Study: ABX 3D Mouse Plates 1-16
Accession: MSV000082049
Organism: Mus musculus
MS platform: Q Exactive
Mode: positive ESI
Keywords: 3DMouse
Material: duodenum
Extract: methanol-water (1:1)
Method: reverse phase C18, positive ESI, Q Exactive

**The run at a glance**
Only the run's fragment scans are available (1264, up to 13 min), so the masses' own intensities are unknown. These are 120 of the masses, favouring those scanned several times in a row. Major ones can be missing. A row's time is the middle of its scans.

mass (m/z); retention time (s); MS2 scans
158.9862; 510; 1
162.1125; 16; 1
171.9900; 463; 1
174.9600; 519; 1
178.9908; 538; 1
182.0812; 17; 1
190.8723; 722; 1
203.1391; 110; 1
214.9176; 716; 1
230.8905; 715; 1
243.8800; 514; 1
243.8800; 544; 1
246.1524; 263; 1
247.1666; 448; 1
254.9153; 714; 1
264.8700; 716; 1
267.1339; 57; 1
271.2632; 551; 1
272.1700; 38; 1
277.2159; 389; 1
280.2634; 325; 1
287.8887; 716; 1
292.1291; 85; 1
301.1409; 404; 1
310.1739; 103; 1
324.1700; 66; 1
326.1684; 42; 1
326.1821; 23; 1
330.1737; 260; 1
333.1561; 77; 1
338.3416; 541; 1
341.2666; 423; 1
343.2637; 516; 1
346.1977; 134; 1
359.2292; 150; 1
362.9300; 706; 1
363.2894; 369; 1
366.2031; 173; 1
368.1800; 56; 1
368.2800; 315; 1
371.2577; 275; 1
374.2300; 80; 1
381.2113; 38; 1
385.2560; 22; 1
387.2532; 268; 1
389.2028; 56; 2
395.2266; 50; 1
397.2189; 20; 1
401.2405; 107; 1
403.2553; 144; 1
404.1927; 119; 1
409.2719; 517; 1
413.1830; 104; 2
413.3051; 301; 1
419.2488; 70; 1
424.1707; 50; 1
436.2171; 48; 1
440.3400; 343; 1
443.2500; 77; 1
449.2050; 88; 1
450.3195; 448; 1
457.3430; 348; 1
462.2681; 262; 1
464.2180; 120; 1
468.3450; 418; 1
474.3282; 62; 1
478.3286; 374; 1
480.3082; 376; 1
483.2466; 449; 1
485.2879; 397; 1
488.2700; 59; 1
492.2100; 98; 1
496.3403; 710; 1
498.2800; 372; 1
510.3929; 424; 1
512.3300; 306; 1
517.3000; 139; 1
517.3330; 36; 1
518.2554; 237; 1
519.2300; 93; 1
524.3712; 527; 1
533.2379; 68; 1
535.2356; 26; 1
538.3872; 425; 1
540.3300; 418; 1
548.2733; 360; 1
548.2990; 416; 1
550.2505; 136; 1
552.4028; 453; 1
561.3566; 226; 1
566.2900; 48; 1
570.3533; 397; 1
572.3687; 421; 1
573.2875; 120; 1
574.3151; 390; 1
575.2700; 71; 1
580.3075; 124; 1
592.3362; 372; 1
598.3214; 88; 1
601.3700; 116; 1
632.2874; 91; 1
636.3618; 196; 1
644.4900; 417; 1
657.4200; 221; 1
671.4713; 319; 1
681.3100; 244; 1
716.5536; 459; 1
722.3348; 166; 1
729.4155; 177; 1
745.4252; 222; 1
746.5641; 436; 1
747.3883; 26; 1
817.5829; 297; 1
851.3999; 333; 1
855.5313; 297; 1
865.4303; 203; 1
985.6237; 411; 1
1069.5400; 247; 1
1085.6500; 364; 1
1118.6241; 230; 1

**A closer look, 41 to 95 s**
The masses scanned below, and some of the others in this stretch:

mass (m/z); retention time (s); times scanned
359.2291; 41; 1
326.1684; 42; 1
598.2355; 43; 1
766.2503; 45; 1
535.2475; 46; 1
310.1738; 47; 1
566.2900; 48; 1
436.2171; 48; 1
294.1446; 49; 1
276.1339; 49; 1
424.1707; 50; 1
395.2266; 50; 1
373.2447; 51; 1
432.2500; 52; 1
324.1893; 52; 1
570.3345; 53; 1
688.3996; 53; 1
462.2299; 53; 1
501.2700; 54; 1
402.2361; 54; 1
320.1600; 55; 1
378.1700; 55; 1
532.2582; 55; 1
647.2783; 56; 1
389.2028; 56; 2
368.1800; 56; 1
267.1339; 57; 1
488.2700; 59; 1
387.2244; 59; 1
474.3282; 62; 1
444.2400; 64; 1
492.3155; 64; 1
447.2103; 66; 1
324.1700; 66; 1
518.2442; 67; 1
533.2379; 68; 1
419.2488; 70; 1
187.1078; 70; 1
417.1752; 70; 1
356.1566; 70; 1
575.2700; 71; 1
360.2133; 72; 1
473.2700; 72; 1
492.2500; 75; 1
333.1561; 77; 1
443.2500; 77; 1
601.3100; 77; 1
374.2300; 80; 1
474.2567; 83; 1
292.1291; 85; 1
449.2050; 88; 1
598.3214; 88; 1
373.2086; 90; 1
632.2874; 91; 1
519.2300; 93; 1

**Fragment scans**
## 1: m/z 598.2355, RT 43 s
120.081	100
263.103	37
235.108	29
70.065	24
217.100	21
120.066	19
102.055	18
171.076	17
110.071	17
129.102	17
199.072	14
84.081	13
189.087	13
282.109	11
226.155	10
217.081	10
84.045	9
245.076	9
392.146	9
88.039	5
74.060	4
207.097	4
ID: C25H36N5O12+; most likely C25H35N5O12 as [M+H]+. No structure assigned.
Peaks:
  70.065 C4H8N+
  84.045 C4H6NO+
  84.081 C5H10N+
  88.039 C3H6NO2+
  102.055 C4H8NO2+
  110.071 C5H8N3+
  120.066 C4H10NO3+
  120.081 C8H10N+
  171.076 C7H11N2O3+
  189.087 C7H13N2O4+
  199.072 C8H11N2O4+
  217.081 C8H13N2O5+
  226.155 C11H20N3O2+
  235.108 C12H15N2O3+
  263.103 C13H15N2O4+
  282.109 C12H16N3O5+
  392.146 C18H22N3O7+
Candidates for C25H35N5O12 [M+H]+, with the chance of each:
  CC(O)C(NC(=O)C(CO)NC(=O)C(CCC(=O)O)NC(=O)C(CC(=O)O)NC(=O)C(N)Cc1ccccc1)C(=O)O (in silico), p=0.21
  something else, p=0.79

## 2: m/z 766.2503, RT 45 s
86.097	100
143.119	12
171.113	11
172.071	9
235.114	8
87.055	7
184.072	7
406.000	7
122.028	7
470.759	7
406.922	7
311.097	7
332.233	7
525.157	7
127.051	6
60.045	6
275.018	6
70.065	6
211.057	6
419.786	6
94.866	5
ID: Best ion formula, uncertain: C27H44N9O13S2+.
Peaks:
  60.045 C2H6NO+
  70.065 C4H8N+
  86.097 C5H12N+
  87.055 C3H7N2O+
  122.028 C3H8NO2S+
  127.051 C5H7N2O2+
  143.119 C7H15N2O+
  171.113 C8H15N2O2+
  172.071 C6H10N3O3+
  332.233 C19H30N3O2+

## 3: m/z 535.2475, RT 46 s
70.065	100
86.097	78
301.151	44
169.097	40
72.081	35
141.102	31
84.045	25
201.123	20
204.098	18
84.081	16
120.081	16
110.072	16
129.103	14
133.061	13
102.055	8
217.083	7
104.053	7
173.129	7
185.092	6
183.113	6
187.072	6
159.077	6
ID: By mass alone: 173.129 C8H17N2O2+, 169.097 C8H13N2O2+, 159.077 C6H11N2O3+, 141.102 C7H13N2O+, 120.081 C8H10N+, 110.072 C5H8N3+, 102.055 C4H8NO2+, 86.097 C5H12N+, 84.081 C5H10N+, 84.045 C4H6NO+, 72.081 C4H10N+, 70.065 C4H8N+. Possible markers: 120.081 (phenylalanine immonium), 110.072 (histidine immonium), 86.097 (leucine or isoleucine immonium). Formula candidates: C27H39N2O7S+ 0.28. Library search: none.

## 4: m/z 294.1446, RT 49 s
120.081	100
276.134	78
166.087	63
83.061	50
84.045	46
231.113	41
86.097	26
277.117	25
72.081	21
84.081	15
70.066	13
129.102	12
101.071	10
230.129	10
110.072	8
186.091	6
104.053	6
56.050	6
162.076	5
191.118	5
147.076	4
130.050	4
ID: Composition C14H20N3O4+; not identified further. Likely class: Carboxylic acids and derivatives.
Peaks:
  56.050 C3H6N+
  70.066 C4H8N+
  72.081 C4H10N+
  83.061 C4H7N2+
  84.045 C4H6NO+
  84.081 C5H10N+
  86.097 C5H12N+
  101.071 C4H9N2O+
  110.072 C5H8N3+
  120.081 C8H10N+
  130.050 C5H8NO3+
  147.076 C5H11N2O3+
  162.076 C6H12NO4+
  166.087 C9H12NO2+
  186.091 C12H12NO+
  191.118 C11H15N2O+
  230.129 C13H16N3O+ (CH2O2 + H2O lost)
  231.113 C13H15N2O2+ (CH5NO2 lost)
  276.134 C14H18N3O3+ (H2O lost)

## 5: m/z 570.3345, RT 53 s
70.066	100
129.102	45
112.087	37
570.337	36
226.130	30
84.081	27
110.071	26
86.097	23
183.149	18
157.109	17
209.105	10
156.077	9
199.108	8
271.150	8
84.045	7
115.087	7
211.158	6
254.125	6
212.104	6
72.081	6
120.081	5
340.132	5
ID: By mass alone: 157.109 C6H13N4O+, 156.077 C6H10N3O2+, 120.081 C8H10N+, 115.087 C5H11N2O+, 112.087 C5H10N3+, 110.071 C5H8N3+, 86.097 C5H12N+, 84.081 C5H10N+, 84.045 C4H6NO+, 72.081 C4H10N+, 70.066 C4H8N+. Possible markers: 110.071 (histidine immonium), 86.097 (leucine or isoleucine immonium), 84.081 (lysine or pipecolate immonium). Formula: undetermined. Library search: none.

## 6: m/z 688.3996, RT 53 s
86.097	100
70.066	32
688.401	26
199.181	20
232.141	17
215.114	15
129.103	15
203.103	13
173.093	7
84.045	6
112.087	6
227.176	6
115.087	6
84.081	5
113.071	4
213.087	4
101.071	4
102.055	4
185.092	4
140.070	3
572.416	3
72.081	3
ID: C29H54N9O10+; most likely C29H53N9O10 as [M+H]+. No structure assigned.
Peaks:
  70.066 C4H8N+
  84.045 C4H6NO+
  84.081 C5H10N+
  86.097 C5H12N+
  101.071 C4H9N2O+
  102.055 C4H8NO2+
  112.087 C5H10N3+
  113.071 C5H9N2O+
  115.087 C5H11N2O+
  173.093 C7H13N2O3+
  199.181 C11H23N2O+
  203.103 C8H15N2O4+
  213.087 C9H13N2O4+
  215.114 C8H15N4O3+
  227.176 C12H23N2O2+
  232.141 C8H18N5O3+
  688.401 C29H54N9O10+ precursor

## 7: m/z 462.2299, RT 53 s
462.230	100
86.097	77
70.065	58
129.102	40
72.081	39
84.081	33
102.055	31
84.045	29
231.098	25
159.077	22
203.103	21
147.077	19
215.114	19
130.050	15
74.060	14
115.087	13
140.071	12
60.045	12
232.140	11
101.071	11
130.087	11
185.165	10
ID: By mass alone: 159.077 C6H11N2O3+, 147.077 C5H11N2O3+, 140.071 C7H10NO2+, 130.087 C6H12NO2+, 130.050 C5H8NO3+, 115.087 C5H11N2O+, 102.055 C4H8NO2+, 101.071 C4H9N2O+, 86.097 C5H12N+, 84.081 C5H10N+, 84.045 C4H6NO+, 74.060 C3H8NO+, 72.081 C4H10N+, 70.065 C4H8N+, 60.045 C2H6NO+. Possible markers: 86.097 (leucine or isoleucine immonium), 84.081 (lysine or pipecolate immonium), 84.045 (glutamate or glutamine fragment). Formula: undetermined. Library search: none.

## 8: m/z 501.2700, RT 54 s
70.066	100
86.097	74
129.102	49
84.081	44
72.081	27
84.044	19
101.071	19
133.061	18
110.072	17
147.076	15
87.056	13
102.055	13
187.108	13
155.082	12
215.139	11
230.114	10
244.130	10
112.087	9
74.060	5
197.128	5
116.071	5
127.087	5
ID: By mass alone: 155.082 C7H11N2O2+, 147.076 C5H11N2O3+, 112.087 C5H10N3+, 110.072 C5H8N3+, 102.055 C4H8NO2+, 101.071 C4H9N2O+, 87.056 C3H7N2O+, 86.097 C5H12N+, 84.081 C5H10N+, 84.044 C4H6NO+, 74.060 C3H8NO+, 72.081 C4H10N+, 70.066 C4H8N+. Possible markers: 110.072 (histidine immonium), 86.097 (leucine or isoleucine immonium), 84.081 (lysine or pipecolate immonium). Formula: undetermined. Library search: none.

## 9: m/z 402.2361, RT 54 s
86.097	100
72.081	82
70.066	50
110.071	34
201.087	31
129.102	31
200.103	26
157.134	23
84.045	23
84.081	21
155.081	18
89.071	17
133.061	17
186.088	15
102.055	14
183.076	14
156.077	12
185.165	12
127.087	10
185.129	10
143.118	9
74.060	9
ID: By mass alone: 157.134 C8H17N2O+, 156.077 C6H10N3O2+, 155.081 C7H11N2O2+, 143.118 C7H15N2O+, 127.087 C6H11N2O+, 110.071 C5H8N3+, 102.055 C4H8NO2+, 89.071 C3H9N2O+, 86.097 C5H12N+, 84.081 C5H10N+, 84.045 C4H6NO+, 74.060 C3H8NO+, 72.081 C4H10N+, 70.066 C4H8N+. Possible markers: 110.071 (histidine immonium), 86.097 (leucine or isoleucine immonium), 84.081 (lysine or pipecolate immonium). Formula: undetermined. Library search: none.

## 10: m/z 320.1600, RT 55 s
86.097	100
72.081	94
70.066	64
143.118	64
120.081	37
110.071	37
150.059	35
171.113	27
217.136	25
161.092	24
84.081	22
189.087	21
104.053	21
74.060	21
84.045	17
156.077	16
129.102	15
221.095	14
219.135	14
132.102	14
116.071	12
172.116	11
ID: Best ion formula, uncertain: C16H22N3O4+. A better scan would help confirm this.
Peaks:
  70.066 C4H8N+
  72.081 C4H10N+
  74.060 C3H8NO+
  84.045 C4H6NO+
  84.081 C5H10N+
  86.097 C5H12N+
  110.071 C5H8N3+
  116.071 C5H10NO2+
  120.081 C8H10N+
  132.102 C6H14NO2+
  143.118 C7H15N2O+
  156.077 C6H10N3O2+
  161.092 C6H13N2O3+
  171.113 C8H15N2O2+
  189.087 C7H13N2O4+
  221.095 C14H11N3+•

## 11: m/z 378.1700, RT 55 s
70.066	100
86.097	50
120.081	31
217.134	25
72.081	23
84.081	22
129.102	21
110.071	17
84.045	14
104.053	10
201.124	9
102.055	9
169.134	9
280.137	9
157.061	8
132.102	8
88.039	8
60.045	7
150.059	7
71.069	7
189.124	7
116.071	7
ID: Best ion formula, uncertain: C15H28N3O6S+.
Peaks:
  60.045 C2H6NO+
  70.066 C4H8N+
  72.081 C4H10N+
  84.045 C4H6NO+
  84.081 C5H10N+
  86.097 C5H12N+
  88.039 C3H6NO2+
  102.055 C4H8NO2+
  104.053 C4H10NS+
  110.071 C5H8N3+
  116.071 C5H10NO2+
  120.081 C8H10N+
  132.102 C6H14NO2+
  150.059 C5H12NO2S+
  157.061 C6H9N2O3+
  169.134 C9H17N2O+
  189.124 C8H17N2O3+
  201.124 C9H17N2O3+
  217.134 C13H17N2O+

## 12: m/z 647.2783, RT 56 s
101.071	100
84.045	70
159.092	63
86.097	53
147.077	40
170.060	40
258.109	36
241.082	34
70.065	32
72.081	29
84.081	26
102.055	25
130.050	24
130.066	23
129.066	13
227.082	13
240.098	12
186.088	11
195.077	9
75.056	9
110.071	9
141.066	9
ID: C28H39N8O10+; most likely C28H38N8O10 as [M+H]+. No structure assigned. Likely class: Polypeptides.
Peaks:
  70.065 C4H8N+
  72.081 C4H10N+
  75.056 C2H7N2O+
  84.045 C4H6NO+
  84.081 C5H10N+
  86.097 C5H12N+
  101.071 C4H9N2O+
  102.055 C4H8NO2+
  110.071 C5H8N3+
  129.066 C5H9N2O2+
  130.050 C5H8NO3+
  130.066 C9H8N+
  141.066 C6H9N2O2+
  147.077 C5H11N2O3+
  159.092 C10H11N2+
  170.060 C11H8NO+
  186.088 C7H12N3O3+
  195.077 C9H11N2O3+
  227.082 C13H11N2O2+
  240.098 C10H14N3O4+
  241.082 C10H13N2O5+
  258.109 C10H16N3O5+

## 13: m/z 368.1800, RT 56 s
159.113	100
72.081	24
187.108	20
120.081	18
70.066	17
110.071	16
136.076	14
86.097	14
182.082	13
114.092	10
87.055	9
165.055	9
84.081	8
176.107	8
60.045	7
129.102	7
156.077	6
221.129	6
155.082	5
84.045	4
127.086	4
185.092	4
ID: Tentatively Ser-Val-Tyr, CC(C)C(NC(=O)C(N)CO)C(=O)NC(Cc1ccc(O)cc1)C(=O)O or a related isomer (C17H25N3O6, [M+H]+).
Peaks:
  60.045 C2H6NO+
  70.066 C4H8N+
  72.081 C4H10N+
  84.045 C4H6NO+
  84.081 C5H10N+
  86.097 C5H12N+
  87.055 C3H7N2O+
  110.071 C5H8N3+
  114.092 C6H12NO+
  120.081 C8H10N+
  127.086 C6H11N2O+
  136.076 C8H10NO+
  155.082 C7H11N2O2+
  156.077 C6H10N3O2+
  159.113 C7H15N2O2+
  165.055 C9H9O3+
  176.107 C11H14NO+
  182.082 C9H12NO3+
  185.092 C8H13N2O3+
  187.108 C8H15N2O3+
  221.129 C12H17N2O2+
Candidates for C17H25N3O6 [M+H]+, with the chance of each:
  Ser-Val-Tyr, CC(C)C(NC(=O)C(N)CO)C(=O)NC(Cc1ccc(O)cc1)C(=O)O, p=0.28
  Val-Ser-Tyr, CC(C)C(N)C(=O)NC(CO)C(=O)NC(Cc1ccc(O)cc1)C(=O)O, p=0.05
  something else, p=0.67

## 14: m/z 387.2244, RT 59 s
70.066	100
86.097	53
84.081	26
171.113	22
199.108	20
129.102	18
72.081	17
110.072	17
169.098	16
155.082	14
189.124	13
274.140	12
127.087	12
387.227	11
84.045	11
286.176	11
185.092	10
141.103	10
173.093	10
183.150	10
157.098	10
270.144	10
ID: C17H31N4O6+; most likely C17H30N4O6 as [M+H]+. No structure assigned. Likely class: Polypeptides.
Peaks:
  70.066 C4H8N+
  72.081 C4H10N+
  84.045 C4H6NO+
  84.081 C5H10N+
  86.097 C5H12N+
  110.072 C5H8N3+
  127.087 C6H11N2O+
  141.103 C7H13N2O+
  155.082 C7H11N2O2+
  157.098 C7H13N2O2+
  169.098 C8H13N2O2+
  171.113 C8H15N2O2+
  173.093 C7H13N2O3+
  183.150 C10H19N2O+
  185.092 C8H13N2O3+
  189.124 C8H17N2O3+
  199.108 C9H15N2O3+
  270.144 C12H20N3O4+
  274.140 C11H20N3O5+
  286.176 C13H24N3O4+
  387.227 C17H31N4O6+ precursor

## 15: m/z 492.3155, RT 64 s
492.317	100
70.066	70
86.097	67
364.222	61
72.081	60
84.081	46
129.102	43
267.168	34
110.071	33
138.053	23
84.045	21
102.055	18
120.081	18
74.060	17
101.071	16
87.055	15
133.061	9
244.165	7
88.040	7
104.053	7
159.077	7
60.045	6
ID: C23H43N5NaO5+; most likely C23H43N5O5 as [M+Na]+. No structure assigned. Likely class: Polypeptides. This ion alone may not settle the call.
Peaks:
  60.045 C2H6NO+
  70.066 C4H8N+
  72.081 C4H10N+
  74.060 C3H8NO+
  84.045 C4H6NO+
  84.081 C5H10N+
  86.097 C5H12N+
  87.055 C3H7N2O+
  88.040 C3H6NO2+
  101.071 C4H9N2O+
  102.055 C4H8NO2+
  110.071 C5H8N3+
  120.081 C8H10N+
  133.061 C4H9N2O3+
  138.053 C5H9NNaO2+
  159.077 C6H11N2O3+
  244.165 C9H23N3NaO3+
  267.168 C12H24N2NaO3+
  364.222 C17H31N3NaO4+
  492.317 C23H43N5NaO5+ precursor

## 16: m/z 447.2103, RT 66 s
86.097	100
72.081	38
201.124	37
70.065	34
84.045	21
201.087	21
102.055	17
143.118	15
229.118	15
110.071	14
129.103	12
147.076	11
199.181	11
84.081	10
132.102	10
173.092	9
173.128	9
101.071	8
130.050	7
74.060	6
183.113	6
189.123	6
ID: C18H31N4O9+; most likely C18H30N4O9 as [M+H]+. No structure assigned. Likely class: Polypeptides.
Peaks:
  70.065 C4H8N+
  72.081 C4H10N+
  74.060 C3H8NO+
  84.045 C4H6NO+
  84.081 C5H10N+
  86.097 C5H12N+
  101.071 C4H9N2O+
  102.055 C4H8NO2+
  110.071 C5H8N3+
  130.050 C5H8NO3+
  132.102 C6H14NO2+
  143.118 C7H15N2O+
  147.076 C5H11N2O3+
  173.092 C7H13N2O3+
  173.128 C8H17N2O2+
  183.113 C9H15N2O2+
  189.123 C8H17N2O3+
  199.181 C11H23N2O+
  201.087 C8H13N2O4+
  201.124 C9H17N2O3+
  229.118 C10H17N2O4+

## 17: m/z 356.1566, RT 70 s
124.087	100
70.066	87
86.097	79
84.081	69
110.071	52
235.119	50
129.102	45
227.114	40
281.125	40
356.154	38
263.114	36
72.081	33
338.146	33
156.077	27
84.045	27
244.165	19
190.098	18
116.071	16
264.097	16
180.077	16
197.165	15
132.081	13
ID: C14H22N5O6+; most likely C14H21N5O6 as [M+H]+. No structure assigned.
Peaks:
  70.066 C4H8N+
  72.081 C4H10N+
  84.045 C4H6NO+
  84.081 C5H10N+
  86.097 C5H12N+
  110.071 C5H8N3+
  116.071 C5H10NO2+
  124.087 C6H10N3+
  132.081 C9H10N+
  156.077 C6H10N3O2+
  180.077 C8H10N3O2+
  190.098 C10H12N3O+
  197.165 C11H21N2O+
  227.114 C9H15N4O3+
  244.165 C11H22N3O3+
  263.114 C12H15N4O3+ (C2H7NO3 lost)
  281.125 C12H17N4O4+ (C2H5NO2 lost)
  338.146 C14H20N5O5+ (H2O lost)
  356.154 C14H22N5O6+ precursor
Candidates for C14H21N5O6 [M+H]+, with the chance of each:
  Cn1cnc(CC(NC(=O)C(N)CCC(=O)O)C(=O)NCC(=O)O)c1 (in silico), p=0.19
  something else, p=0.81

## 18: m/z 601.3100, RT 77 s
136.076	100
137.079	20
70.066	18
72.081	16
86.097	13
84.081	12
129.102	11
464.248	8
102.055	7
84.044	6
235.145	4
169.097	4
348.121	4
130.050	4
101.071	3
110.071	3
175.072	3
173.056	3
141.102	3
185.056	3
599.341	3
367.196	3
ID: By mass alone: 136.076 C8H10NO+, 102.055 C4H8NO2+, 86.097 C5H12N+, 84.081 C5H10N+, 84.044 C4H6NO+, 72.081 C4H10N+, 70.066 C4H8N+. Possible markers: 136.076 (tyrosine immonium), 70.066 (proline immonium). Formula: undetermined. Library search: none.

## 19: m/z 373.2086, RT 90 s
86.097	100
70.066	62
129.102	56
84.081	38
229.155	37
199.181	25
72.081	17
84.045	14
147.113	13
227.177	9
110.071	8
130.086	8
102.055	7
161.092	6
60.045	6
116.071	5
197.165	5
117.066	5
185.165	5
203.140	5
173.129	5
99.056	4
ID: C16H29N4O6+; most likely C16H28N4O6 as [M+H]+. No structure assigned. Likely class: Polypeptides.
Peaks:
  60.045 C2H6NO+
  70.066 C4H8N+
  72.081 C4H10N+
  84.045 C4H6NO+
  84.081 C5H10N+
  86.097 C5H12N+
  99.056 C4H7N2O+
  102.055 C4H8NO2+
  110.071 C5H8N3+
  116.071 C5H10NO2+
  117.066 C4H9N2O2+
  130.086 C6H12NO2+
  147.113 C6H15N2O2+
  161.092 C6H13N2O3+
  173.129 C8H17N2O2+
  185.165 C10H21N2O+
  197.165 C11H21N2O+
  199.181 C11H23N2O+
  203.140 C9H19N2O3+
  229.155 C11H21N2O3+

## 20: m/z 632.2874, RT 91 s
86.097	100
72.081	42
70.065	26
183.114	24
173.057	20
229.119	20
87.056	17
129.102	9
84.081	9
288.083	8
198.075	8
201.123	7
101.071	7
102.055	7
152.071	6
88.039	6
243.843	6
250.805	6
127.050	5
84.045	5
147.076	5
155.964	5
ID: By mass alone: 152.071 C8H10NO2+, 127.050 C5H7N2O2+, 102.055 C4H8NO2+, 101.071 C4H9N2O+, 88.039 C3H6NO2+, 87.056 C3H7N2O+, 86.097 C5H12N+, 84.081 C5H10N+, 84.045 C4H6NO+, 72.081 C4H10N+, 70.065 C4H8N+. Possible markers: 86.097 (leucine or isoleucine immonium), 70.065 (proline immonium). Formula: undetermined. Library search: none.

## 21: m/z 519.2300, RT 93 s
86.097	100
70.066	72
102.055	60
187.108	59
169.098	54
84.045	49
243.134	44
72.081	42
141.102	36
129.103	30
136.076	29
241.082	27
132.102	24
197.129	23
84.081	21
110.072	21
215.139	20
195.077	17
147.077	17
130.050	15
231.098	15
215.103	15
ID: C21H35N4O11+; most likely C21H34N4O11 as [M+H]+. No structure assigned.
Peaks:
  70.066 C4H8N+
  72.081 C4H10N+
  84.045 C4H6NO+
  84.081 C5H10N+
  86.097 C5H12N+
  102.055 C4H8NO2+
  110.072 C5H8N3+
  130.050 C5H8NO3+
  132.102 C6H14NO2+
  136.076 C8H10NO+
  141.102 C7H13N2O+
  147.077 C5H11N2O3+
  169.098 C8H13N2O2+
  187.108 C8H15N2O3+
  195.077 C9H11N2O3+
  197.129 C10H17N2O2+
  215.103 C9H15N2O4+
  215.139 C10H19N2O3+
  231.098 C9H15N2O5+
  241.082 C10H13N2O5+
  243.134 C11H19N2O4+
Candidates for C21H34N4O11 [M+H]+, with the chance of each:
  CC(C)CC(NC(=O)C(CCC(=O)O)NC(=O)C(CCC(=O)O)NC(=O)C(N)CCC(=O)O)C(=O)O (in silico), p=0.09
  CCC(C)C(NC(=O)C(CCC(=O)O)NC(=O)C(CCC(=O)O)NC(=O)C(N)CCC(=O)O)C(=O)O (in silico), p=0.06
  something else, p=0.85

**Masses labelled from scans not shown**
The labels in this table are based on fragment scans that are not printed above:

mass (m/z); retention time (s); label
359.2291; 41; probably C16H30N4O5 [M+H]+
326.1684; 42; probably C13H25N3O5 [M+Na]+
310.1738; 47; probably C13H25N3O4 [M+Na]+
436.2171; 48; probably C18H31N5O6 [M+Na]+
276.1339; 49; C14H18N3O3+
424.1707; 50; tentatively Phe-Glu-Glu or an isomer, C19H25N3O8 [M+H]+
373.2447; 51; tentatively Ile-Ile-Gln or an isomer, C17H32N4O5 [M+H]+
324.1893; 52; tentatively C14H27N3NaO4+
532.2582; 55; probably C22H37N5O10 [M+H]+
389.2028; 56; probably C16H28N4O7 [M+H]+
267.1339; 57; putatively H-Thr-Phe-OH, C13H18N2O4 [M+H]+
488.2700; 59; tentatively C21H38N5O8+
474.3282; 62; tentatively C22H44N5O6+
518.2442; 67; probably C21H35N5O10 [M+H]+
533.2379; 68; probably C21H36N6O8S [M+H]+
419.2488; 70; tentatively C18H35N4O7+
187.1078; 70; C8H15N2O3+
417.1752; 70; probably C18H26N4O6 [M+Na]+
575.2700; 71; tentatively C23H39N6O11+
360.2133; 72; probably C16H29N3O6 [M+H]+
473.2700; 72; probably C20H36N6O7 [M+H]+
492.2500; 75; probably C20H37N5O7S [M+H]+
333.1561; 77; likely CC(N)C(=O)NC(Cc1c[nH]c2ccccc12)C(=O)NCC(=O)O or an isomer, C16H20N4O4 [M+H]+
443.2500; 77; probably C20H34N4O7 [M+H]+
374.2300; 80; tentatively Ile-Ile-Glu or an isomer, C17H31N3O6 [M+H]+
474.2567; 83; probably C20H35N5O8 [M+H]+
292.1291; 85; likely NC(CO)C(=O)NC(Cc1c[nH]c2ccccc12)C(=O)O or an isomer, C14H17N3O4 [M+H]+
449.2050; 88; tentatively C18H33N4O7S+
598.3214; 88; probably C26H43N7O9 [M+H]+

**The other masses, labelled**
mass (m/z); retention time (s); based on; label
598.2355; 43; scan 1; probably C25H35N5O12 [M+H]+
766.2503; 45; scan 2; tentatively C27H44N9O13S2+
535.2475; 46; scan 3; not assigned
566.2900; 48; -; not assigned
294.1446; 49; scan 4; C14H20N3O4+
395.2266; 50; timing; probably [M+Na]+ of the molecule that gives 373.2447 (tentatively Ile-Ile-Gln or an isomer)
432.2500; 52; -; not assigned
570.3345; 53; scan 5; not assigned
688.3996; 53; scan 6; probably C29H53N9O10 [M+H]+
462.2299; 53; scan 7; not assigned
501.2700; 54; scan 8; not assigned
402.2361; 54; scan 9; not assigned
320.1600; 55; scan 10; tentatively C16H22N3O4+
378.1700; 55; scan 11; tentatively C15H28N3O6S+
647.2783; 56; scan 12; probably C28H38N8O10 [M+H]+
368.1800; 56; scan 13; tentatively Ser-Val-Tyr or an isomer, C17H25N3O6 [M+H]+
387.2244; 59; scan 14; probably C17H30N4O6 [M+H]+
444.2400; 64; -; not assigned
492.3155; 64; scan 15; probably C23H43N5O5 [M+Na]+
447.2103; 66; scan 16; probably C18H30N4O9 [M+H]+
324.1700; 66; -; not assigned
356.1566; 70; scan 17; probably C14H21N5O6 [M+H]+
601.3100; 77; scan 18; not assigned
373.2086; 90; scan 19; probably C16H28N4O6 [M+H]+
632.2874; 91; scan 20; not assigned
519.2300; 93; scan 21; probably C21H34N4O11 [M+H]+

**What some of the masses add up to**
- At 51 s, 2 masses probably come from one molecule, tentatively Ile-Ile-Gln or an isomer (C17H32N4O5): 373.2447 [M+H]+ and 395.2266 [M+Na]+.